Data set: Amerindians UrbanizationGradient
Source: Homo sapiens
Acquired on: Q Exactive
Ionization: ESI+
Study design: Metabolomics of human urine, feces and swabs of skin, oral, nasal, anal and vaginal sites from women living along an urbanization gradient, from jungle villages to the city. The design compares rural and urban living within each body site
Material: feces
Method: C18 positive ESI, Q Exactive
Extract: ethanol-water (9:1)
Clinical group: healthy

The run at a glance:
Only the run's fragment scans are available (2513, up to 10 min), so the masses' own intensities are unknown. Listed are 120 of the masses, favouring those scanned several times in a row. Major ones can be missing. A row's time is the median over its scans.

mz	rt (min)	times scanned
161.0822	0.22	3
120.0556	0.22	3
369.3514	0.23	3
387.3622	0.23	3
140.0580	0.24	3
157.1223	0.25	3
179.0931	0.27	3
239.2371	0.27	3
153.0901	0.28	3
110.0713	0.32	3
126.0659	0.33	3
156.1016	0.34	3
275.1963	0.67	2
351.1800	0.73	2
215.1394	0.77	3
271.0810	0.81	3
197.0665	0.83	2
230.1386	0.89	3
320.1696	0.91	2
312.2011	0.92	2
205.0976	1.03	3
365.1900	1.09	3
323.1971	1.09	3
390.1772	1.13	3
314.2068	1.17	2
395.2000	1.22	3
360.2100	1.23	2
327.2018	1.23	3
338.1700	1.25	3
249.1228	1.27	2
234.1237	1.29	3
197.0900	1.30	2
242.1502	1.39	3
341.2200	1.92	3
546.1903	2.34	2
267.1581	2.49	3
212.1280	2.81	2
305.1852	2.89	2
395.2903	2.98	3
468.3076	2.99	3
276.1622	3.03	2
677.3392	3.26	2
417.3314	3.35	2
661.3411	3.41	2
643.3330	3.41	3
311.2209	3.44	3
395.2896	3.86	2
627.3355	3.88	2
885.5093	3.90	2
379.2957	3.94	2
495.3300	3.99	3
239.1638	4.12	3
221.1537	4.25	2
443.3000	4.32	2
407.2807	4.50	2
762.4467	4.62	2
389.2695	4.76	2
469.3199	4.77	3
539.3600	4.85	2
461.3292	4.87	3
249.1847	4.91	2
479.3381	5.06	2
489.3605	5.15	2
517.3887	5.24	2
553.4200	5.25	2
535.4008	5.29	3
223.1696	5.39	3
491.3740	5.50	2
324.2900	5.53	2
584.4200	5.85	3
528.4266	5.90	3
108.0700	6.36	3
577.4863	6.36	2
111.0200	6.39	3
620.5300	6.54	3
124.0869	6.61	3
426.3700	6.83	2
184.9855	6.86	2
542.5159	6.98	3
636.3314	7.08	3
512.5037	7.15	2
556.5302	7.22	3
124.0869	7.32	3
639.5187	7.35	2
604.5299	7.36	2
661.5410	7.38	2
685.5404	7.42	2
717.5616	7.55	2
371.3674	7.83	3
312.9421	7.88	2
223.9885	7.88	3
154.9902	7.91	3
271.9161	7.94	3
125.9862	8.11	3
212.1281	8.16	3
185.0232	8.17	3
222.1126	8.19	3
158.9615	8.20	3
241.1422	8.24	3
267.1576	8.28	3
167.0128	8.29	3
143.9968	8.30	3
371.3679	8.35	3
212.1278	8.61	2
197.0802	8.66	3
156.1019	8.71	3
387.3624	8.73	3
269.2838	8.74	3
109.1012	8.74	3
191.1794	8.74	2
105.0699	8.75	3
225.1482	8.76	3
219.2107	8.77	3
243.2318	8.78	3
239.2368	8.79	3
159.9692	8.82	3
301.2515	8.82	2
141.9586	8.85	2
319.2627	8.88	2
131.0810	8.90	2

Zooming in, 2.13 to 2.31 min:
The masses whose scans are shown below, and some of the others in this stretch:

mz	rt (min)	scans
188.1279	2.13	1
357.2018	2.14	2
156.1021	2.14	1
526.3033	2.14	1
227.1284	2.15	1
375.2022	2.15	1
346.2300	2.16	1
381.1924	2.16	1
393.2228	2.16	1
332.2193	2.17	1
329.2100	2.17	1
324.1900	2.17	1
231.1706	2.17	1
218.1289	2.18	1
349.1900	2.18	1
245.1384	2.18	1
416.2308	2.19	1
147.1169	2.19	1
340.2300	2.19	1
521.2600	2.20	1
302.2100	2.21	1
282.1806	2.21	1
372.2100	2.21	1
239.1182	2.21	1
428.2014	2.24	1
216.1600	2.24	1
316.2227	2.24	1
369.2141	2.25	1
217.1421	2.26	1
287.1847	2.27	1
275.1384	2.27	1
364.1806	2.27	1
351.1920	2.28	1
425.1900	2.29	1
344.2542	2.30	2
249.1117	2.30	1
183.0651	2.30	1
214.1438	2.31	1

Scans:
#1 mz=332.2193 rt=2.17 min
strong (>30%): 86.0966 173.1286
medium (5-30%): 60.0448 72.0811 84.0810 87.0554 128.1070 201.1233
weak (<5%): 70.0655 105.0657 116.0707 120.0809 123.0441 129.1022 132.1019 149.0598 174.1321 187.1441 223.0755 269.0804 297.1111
Likely formula C15H29N3O5 ([M+H]+, ion C15H30N3O5+). Likely class: Carboxylic acids and derivatives.
Annotated peaks:
- 60.0448 C2H6NO+
- 70.0655 C4H8N+
- 72.0811 C4H10N+
- 84.0810 C5H10N+
- 86.0966 C5H12N+
- 87.0554 C3H7N2O+
- 123.0441 C7H7O2+
- 128.1070 C7H14NO+
- 132.1019 C6H14NO2+
- 149.0598 C9H9O2+
- 173.1286 C8H17N2O2+
- 201.1233 C9H17N2O3+
Candidates for C15H29N3O5 [M+H]+, with the chance of each:
- Ser-Ile-Ile, CCC(C)C(NC(=O)C(NC(=O)C(N)CO)C(C)CC)C(=O)O: 16%
- Ser-Ile-Leu, CCC(C)C(NC(=O)C(N)CO)C(=O)NC(CC(C)C)C(=O)O: 10%
- Ser-Leu-Leu, CC(C)CC(NC(=O)C(CC(C)C)NC(=O)C(N)CO)C(=O)O: 4%
- Ser-Leu-Ile, CCC(C)C(NC(=O)C(CC(C)C)NC(=O)C(N)CO)C(=O)O: 4%
- something else: 66%

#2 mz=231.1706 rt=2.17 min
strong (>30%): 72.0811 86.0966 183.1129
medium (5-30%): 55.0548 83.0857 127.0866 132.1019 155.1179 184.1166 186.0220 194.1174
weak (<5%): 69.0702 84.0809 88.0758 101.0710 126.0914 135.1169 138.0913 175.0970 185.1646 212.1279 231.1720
Likely formula C11H22N2O3 ([M+H]+, ion C11H23N2O3+). Likely class: Carboxylic acids and derivatives. This scan alone may not settle the call.
Annotated peaks:
- 55.0548 C4H7+
- 72.0811 C4H10N+
- 83.0857 C6H11+
- 86.0966 C5H12N+
- 126.0914 C7H12NO+
- 127.0866 C6H11N2O+
- 132.1019 C6H14NO2+ loss of C5H9NO
- 155.1179 C8H15N2O+ loss of C3H8O2
- 183.1129 C9H15N2O2+
- 231.1720 precursor
Candidates for C11H22N2O3 [M+H]+, with the chance of each:
- Valylleucine, CC(C)CC(NC(=O)C(N)C(C)C)C(=O)O: 15%
- ValylIsoleucine, CCC(C)C(NC(=O)C(N)C(C)C)C(=O)O: 10%
- something else: 75%

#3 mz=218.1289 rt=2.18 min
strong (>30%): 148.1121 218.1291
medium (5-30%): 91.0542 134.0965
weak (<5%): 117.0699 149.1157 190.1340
Likely formula C12H15N3O ([M+H]+, ion C12H16N3O+).
Annotated peaks:
- 91.0542 C7H7+
- 117.0699 C9H9+
- 134.0965 C9H12N+ loss of C3H4N2O
- 148.1121 C10H14N+ loss of C2H2N2O
- 190.1340 C11H16N3+ loss of CO
- 218.1291 precursor

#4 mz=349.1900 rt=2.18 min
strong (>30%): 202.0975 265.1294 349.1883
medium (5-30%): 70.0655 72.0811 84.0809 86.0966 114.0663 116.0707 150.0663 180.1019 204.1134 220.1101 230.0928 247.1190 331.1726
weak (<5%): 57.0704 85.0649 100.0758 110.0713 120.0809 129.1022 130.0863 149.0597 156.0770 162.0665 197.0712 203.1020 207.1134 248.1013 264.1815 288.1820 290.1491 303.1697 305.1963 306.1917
Low-mass fragments fit 120.0809 C8H10N+, 116.0707 C5H10NO2+, 86.0966 C5H12N+, 84.0809 C5H10N+, 72.0811 C4H10N+, 70.0655 C4H8N+, 57.0704 C4H9+. Often a marker: 86.0966 (leucine or isoleucine immonium), 84.0809 (lysine or pipecolate immonium), 70.0655 (proline immonium); isomers are possible.

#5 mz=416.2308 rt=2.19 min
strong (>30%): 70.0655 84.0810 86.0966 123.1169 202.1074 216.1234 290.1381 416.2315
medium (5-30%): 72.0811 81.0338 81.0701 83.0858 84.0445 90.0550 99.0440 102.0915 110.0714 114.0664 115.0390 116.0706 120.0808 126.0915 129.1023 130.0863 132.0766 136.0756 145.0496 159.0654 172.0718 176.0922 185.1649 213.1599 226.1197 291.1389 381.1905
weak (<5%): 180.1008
Low-mass fragments fit 123.1169 C9H15+, 120.0808 C8H10N+, 116.0706 C5H10NO2+, 115.0390 C5H7O3+, 90.0550 C3H8NO2+, 86.0966 C5H12N+, 84.0810 C5H10N+, 84.0445 C4H6NO+, 83.0858 C6H11+, 81.0701 C6H9+, 72.0811 C4H10N+, 70.0655 C4H8N+. Often a marker: 86.0966 (leucine or isoleucine immonium), 84.0810 (lysine or pipecolate immonium), 70.0655 (proline immonium); isomers are possible.

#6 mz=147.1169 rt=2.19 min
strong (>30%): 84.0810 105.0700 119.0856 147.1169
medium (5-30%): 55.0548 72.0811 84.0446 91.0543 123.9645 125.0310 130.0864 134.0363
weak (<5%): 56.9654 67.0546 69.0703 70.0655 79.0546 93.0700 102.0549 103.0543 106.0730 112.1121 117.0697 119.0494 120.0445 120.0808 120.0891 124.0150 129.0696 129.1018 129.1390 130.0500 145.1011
Losses from the precursor: C2H4 to 119.0856, C3H6 to 105.0700, C4H8 to 91.0543. Low-mass fragments fit 145.1011 C11H13+, 119.0856 C9H11+, 105.0700 C8H9+, 91.0543 C7H7+, 55.0548 C4H7+. Often a marker: 91.0543 (benzyl or tropylium); isomers are possible.

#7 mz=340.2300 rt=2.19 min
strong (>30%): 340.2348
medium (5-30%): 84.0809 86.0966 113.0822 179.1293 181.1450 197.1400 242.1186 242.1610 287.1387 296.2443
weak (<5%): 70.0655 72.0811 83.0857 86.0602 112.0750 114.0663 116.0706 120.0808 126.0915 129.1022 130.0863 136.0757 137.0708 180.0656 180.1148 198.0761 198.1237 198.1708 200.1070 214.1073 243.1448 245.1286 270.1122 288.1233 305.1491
Low-mass fragments fit 120.0808 C8H10N+, 116.0706 C5H10NO2+, 86.0966 C5H12N+, 86.0602 C4H8NO+, 84.0809 C5H10N+, 83.0857 C6H11+, 72.0811 C4H10N+, 70.0655 C4H8N+. Often a marker: 86.0966 (leucine or isoleucine immonium), 84.0809 (lysine or pipecolate immonium), 70.0655 (proline immonium); isomers are possible.

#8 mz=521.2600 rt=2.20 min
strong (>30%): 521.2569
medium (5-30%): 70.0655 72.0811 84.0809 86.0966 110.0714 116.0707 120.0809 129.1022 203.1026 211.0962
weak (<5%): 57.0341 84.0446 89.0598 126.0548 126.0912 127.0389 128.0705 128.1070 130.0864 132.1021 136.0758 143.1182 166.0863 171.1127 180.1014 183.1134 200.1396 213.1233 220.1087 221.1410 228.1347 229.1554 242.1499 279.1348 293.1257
Low-mass fragments fit 143.1182 C7H15N2O+, 120.0809 C8H10N+, 116.0707 C5H10NO2+, 89.0598 C4H9O2+, 86.0966 C5H12N+, 84.0809 C5H10N+, 84.0446 C4H6NO+, 72.0811 C4H10N+, 70.0655 C4H8N+, 57.0341 C3H5O+. Often a marker: 120.0809 (phenylalanine immonium), 86.0966 (leucine or isoleucine immonium), 84.0809 (lysine or pipecolate immonium); isomers are possible.

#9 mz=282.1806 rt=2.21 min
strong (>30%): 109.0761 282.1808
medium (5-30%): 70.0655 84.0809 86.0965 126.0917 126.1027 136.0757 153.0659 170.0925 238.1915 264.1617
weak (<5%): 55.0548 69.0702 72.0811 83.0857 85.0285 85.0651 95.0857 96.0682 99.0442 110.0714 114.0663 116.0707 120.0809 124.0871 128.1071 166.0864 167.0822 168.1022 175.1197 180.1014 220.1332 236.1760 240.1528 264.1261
Likely formula C14H23N3O3 ([M+H]+, ion C14H24N3O3+).
Annotated peaks:
- 55.0548 C4H7+
- 70.0655 C4H8N+
- 72.0811 C4H10N+
- 83.0857 C6H11+
- 84.0809 C5H10N+
- 85.0285 C4H5O2+
- 86.0965 C5H12N+
- 109.0761 C6H9N2+
- 114.0663 C4H8N3O+
- 116.0707 C5H10NO2+
- 120.0809 C8H10N+
- 124.0871 C6H10N3+
- 126.0917 C7H12NO+
- 126.1027 C6H12N3+
- 136.0757 C8H10NO+
- 153.0659 C7H9N2O2+
- 167.0822 C8H11N2O2+
- 168.1022 C9H14NO2+
- 170.0925 C7H12N3O2+
- 180.1014 C10H14NO2+
- 220.1332 C13H18NO2+ loss of CH6N2O
- 236.1760 C13H22N3O+ loss of CH2O2
- 238.1915 C13H24N3O+ loss of CO2
- 282.1808 precursor

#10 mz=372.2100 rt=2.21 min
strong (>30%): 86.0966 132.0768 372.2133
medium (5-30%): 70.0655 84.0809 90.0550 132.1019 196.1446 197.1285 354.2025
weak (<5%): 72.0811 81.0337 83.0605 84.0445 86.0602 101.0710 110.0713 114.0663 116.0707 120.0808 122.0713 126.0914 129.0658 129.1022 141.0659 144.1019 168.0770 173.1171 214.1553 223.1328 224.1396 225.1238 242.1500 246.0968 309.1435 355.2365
Low-mass fragments fit 141.0659 C6H9N2O2+, 129.0658 C5H9N2O2+, 116.0707 C5H10NO2+, 90.0550 C3H8NO2+, 86.0966 C5H12N+, 86.0602 C4H8NO+, 84.0809 C5H10N+, 84.0445 C4H6NO+, 83.0605 C4H7N2+, 72.0811 C4H10N+, 70.0655 C4H8N+. Often a marker: 86.0966 (leucine or isoleucine immonium), 84.0809 (lysine or pipecolate immonium); isomers are possible.

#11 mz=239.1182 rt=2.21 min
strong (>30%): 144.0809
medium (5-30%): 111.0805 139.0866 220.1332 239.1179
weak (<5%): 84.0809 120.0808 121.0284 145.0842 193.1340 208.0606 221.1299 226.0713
Likely formula C15H14N2O ([M+H]+, ion C15H15N2O+).
Annotated peaks:
- 111.0805 C7H11O+
- 139.0866 C7H11N2O+
- 144.0809 C10H10N+ loss of C5H5NO
- 239.1179 precursor

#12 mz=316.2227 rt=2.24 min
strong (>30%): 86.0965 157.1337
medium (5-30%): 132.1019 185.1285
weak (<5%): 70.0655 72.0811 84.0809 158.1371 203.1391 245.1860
Likely formula C15H29N3O4 ([M+H]+, ion C15H30N3O4+).
Annotated peaks:
- 84.0809 C5H10N+
- 86.0965 C5H12N+
- 132.1019 C6H14NO2+
- 157.1337 C8H17N2O+
- 185.1285 C9H17N2O2+
Candidates for C15H29N3O4 [M+H]+, with the chance of each:
- Ala-Ile-Ile, CCC(C)C(NC(=O)C(NC(=O)C(C)N)C(C)CC)C(=O)O: 8%
- Ala-Ile-Leu, CCC(C)C(NC(=O)C(C)N)C(=O)NC(CC(C)C)C(=O)O: 6%
- Ala-Leu-Ile, CCC(C)C(NC(=O)C(CC(C)C)NC(=O)C(C)N)C(=O)O: 5%
- Ala-Leu-Leu, CC(C)CC(NC(=O)C(CC(C)C)NC(=O)C(C)N)C(=O)O: 3%
- something else: 78%

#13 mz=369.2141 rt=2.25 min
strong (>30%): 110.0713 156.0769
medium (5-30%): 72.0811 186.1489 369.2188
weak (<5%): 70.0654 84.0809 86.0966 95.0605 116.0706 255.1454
Likely formula C17H28N4O5 ([M+H]+, ion C17H29N4O5+). Likely class: Carboxylic acids and derivatives.
Annotated peaks:
- 72.0811 C4H10N+
- 84.0809 C5H10N+
- 110.0713 C5H8N3+
- 156.0769 C6H10N3O2+
- 186.1489 C10H20NO2+

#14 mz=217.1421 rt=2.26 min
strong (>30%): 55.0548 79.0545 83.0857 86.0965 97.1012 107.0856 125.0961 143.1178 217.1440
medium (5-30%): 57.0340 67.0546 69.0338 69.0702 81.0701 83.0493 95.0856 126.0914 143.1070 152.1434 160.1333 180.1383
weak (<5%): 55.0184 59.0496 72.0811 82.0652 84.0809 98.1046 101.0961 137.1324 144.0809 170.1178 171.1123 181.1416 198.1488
Low-mass fragments fit 152.1434 C10H18N+, 97.1012 C7H13+, 95.0856 C7H11+, 86.0965 C5H12N+, 83.0857 C6H11+, 81.0701 C6H9+, 69.0702 C5H9+, 69.0338 C4H5O+, 67.0546 C5H7+, 57.0340 C3H5O+, 55.0548 C4H7+. Often a marker: 86.0965 (leucine or isoleucine immonium); isomers are possible.

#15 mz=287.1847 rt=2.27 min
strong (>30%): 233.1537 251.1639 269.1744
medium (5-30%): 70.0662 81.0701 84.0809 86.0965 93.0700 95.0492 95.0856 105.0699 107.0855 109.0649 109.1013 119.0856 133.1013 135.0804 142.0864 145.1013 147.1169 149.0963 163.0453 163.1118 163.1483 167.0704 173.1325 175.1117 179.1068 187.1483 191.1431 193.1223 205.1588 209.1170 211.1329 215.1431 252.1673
Level 4: C15H26O5 | [M+H]+.
Annotated peaks:
- 81.0701 C6H9+
- 93.0700 C7H9+
- 95.0492 C6H7O+
- 95.0856 C7H11+
- 105.0699 C8H9+
- 107.0855 C8H11+
- 109.0649 C7H9O+
- 109.1013 C8H13+
- 119.0856 C9H11+
- 135.0804 C9H11O+
- 145.1013 C11H13+
- 147.1169 C11H15+
- 149.0963 C10H13O+
- 163.1483 C12H19+
- 173.1325 C13H17+
- 175.1117 C12H15O+
- 187.1483 C14H19+
- 191.1431 C13H19O+
- 193.1223 C12H17O2+
- 205.1588 C14H21O+
- 209.1170 C12H17O3+
- 211.1329 C12H19O3+ loss of C3H8O2
- 215.1431 C15H19O+
- 233.1537 C15H21O2+ loss of 3 H2O
- 251.1639 C15H23O3+ loss of 2 H2O
- 269.1744 C15H25O4+ loss of H2O

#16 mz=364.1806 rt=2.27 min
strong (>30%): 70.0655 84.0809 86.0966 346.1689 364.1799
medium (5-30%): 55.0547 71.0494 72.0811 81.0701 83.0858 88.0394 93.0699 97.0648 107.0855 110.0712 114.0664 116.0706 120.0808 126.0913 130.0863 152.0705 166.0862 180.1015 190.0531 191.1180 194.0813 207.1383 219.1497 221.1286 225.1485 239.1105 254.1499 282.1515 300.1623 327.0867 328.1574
Best ion formula, uncertain: C16H30NO6S+.
Annotated peaks:
- 55.0547 C4H7+
- 70.0655 C4H8N+
- 71.0494 C4H7O+
- 72.0811 C4H10N+
- 81.0701 C6H9+
- 83.0858 C6H11+
- 84.0809 C5H10N+
- 86.0966 C5H12N+
- 88.0394 C3H6NO2+
- 93.0699 C7H9+
- 97.0648 C6H9O+
- 107.0855 C8H11+
- 116.0706 C5H10NO2+
- 120.0808 C8H10N+
- 126.0913 C7H12NO+
- 130.0863 C6H12NO2+
- 152.0705 C8H10NO2+
- 166.0862 C9H12NO2+
- 180.1015 C10H14NO2+
- 190.0531 C7H12NO3S+
- 194.0813 C10H12NO3+
- 207.1383 C13H19O2+
- 225.1485 C13H21O3+
- 239.1105 C13H19O2S+
- 254.1499 C14H22O4+•
- 282.1515 C15H24NO2S+
- 300.1623 C15H26NO3S+ loss of CH2O2 + H2O
- 328.1574 C16H26NO4S+ loss of 2 H2O
- 346.1689 C16H28NO5S+ loss of H2O
- 364.1799 precursor

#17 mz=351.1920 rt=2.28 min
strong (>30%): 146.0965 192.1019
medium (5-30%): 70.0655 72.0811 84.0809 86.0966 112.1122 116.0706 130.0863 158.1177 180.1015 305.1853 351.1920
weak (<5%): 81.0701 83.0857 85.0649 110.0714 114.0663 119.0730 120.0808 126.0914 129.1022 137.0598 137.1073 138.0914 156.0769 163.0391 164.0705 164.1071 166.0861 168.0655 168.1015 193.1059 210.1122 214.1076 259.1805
Likely formula C18H26N2O5 ([M+H]+, ion C18H27N2O5+). Likely class: Carboxylic acids and derivatives.
Annotated peaks:
- 70.0655 C4H8N+
- 72.0811 C4H10N+
- 84.0809 C5H10N+
- 86.0966 C5H12N+
- 112.1122 C7H14N+
- 116.0706 C5H10NO2+
- 120.0808 C8H10N+
- 130.0863 C6H12NO2+
- 138.0914 C8H12NO+
- 146.0965 C10H12N+
- 158.1177 C8H16NO2+
- 180.1015 C10H14NO2+
- 192.1019 C11H14NO2+
- 305.1853 C17H25N2O3+ loss of CH2O2
- 351.1920 precursor
Candidates for C18H26N2O5 [M+H]+, with the chance of each:
- CC(C)CC(NC(=O)C(C)NC(Cc1ccccc1)C(=O)O)C(=O)O (in silico): 9%
- CCC(C)C(NC(=O)C(C)NC(Cc1ccccc1)C(=O)O)C(=O)O (in silico): 3%
- something else: 88%

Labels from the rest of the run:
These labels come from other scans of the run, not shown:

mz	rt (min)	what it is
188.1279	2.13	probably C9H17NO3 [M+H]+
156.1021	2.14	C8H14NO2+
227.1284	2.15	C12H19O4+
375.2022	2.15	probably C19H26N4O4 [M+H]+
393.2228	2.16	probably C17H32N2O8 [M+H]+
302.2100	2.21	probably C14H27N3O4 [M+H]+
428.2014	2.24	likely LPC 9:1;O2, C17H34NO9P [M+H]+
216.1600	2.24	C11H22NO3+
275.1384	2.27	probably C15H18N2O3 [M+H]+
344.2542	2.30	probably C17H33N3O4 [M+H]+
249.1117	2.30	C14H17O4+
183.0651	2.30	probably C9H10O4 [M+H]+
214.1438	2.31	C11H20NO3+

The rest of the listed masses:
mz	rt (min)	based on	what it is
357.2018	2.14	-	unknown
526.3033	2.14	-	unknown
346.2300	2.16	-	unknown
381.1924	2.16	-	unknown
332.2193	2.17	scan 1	probably C15H29N3O5 [M+H]+
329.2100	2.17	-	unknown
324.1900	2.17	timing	probably [M+Na]+ of the molecule that gives 302.2100 (C14H27N3O4)
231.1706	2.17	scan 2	probably C11H22N2O3 [M+H]+
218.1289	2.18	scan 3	probably C12H15N3O [M+H]+
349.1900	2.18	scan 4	unknown
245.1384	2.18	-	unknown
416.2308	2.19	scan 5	unknown
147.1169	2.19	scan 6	unknown
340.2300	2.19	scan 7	unknown
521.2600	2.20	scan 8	unknown
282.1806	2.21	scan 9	probably C14H23N3O3 [M+H]+
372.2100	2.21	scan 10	unknown
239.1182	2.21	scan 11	probably C15H14N2O [M+H]+
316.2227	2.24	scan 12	probably C15H29N3O4 [M+H]+
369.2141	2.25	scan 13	probably C17H28N4O5 [M+H]+
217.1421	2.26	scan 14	unknown
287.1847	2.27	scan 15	probably C15H26O5 [M+H]+
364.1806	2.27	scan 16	tentatively C16H30NO6S+
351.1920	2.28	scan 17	probably C18H26N2O5 [M+H]+
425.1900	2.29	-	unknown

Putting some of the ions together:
- At 2.21 min, 2 masses probably come from one molecule, C14H27N3O4: 302.2100 [M+H]+ and 324.1900 [M+Na]+.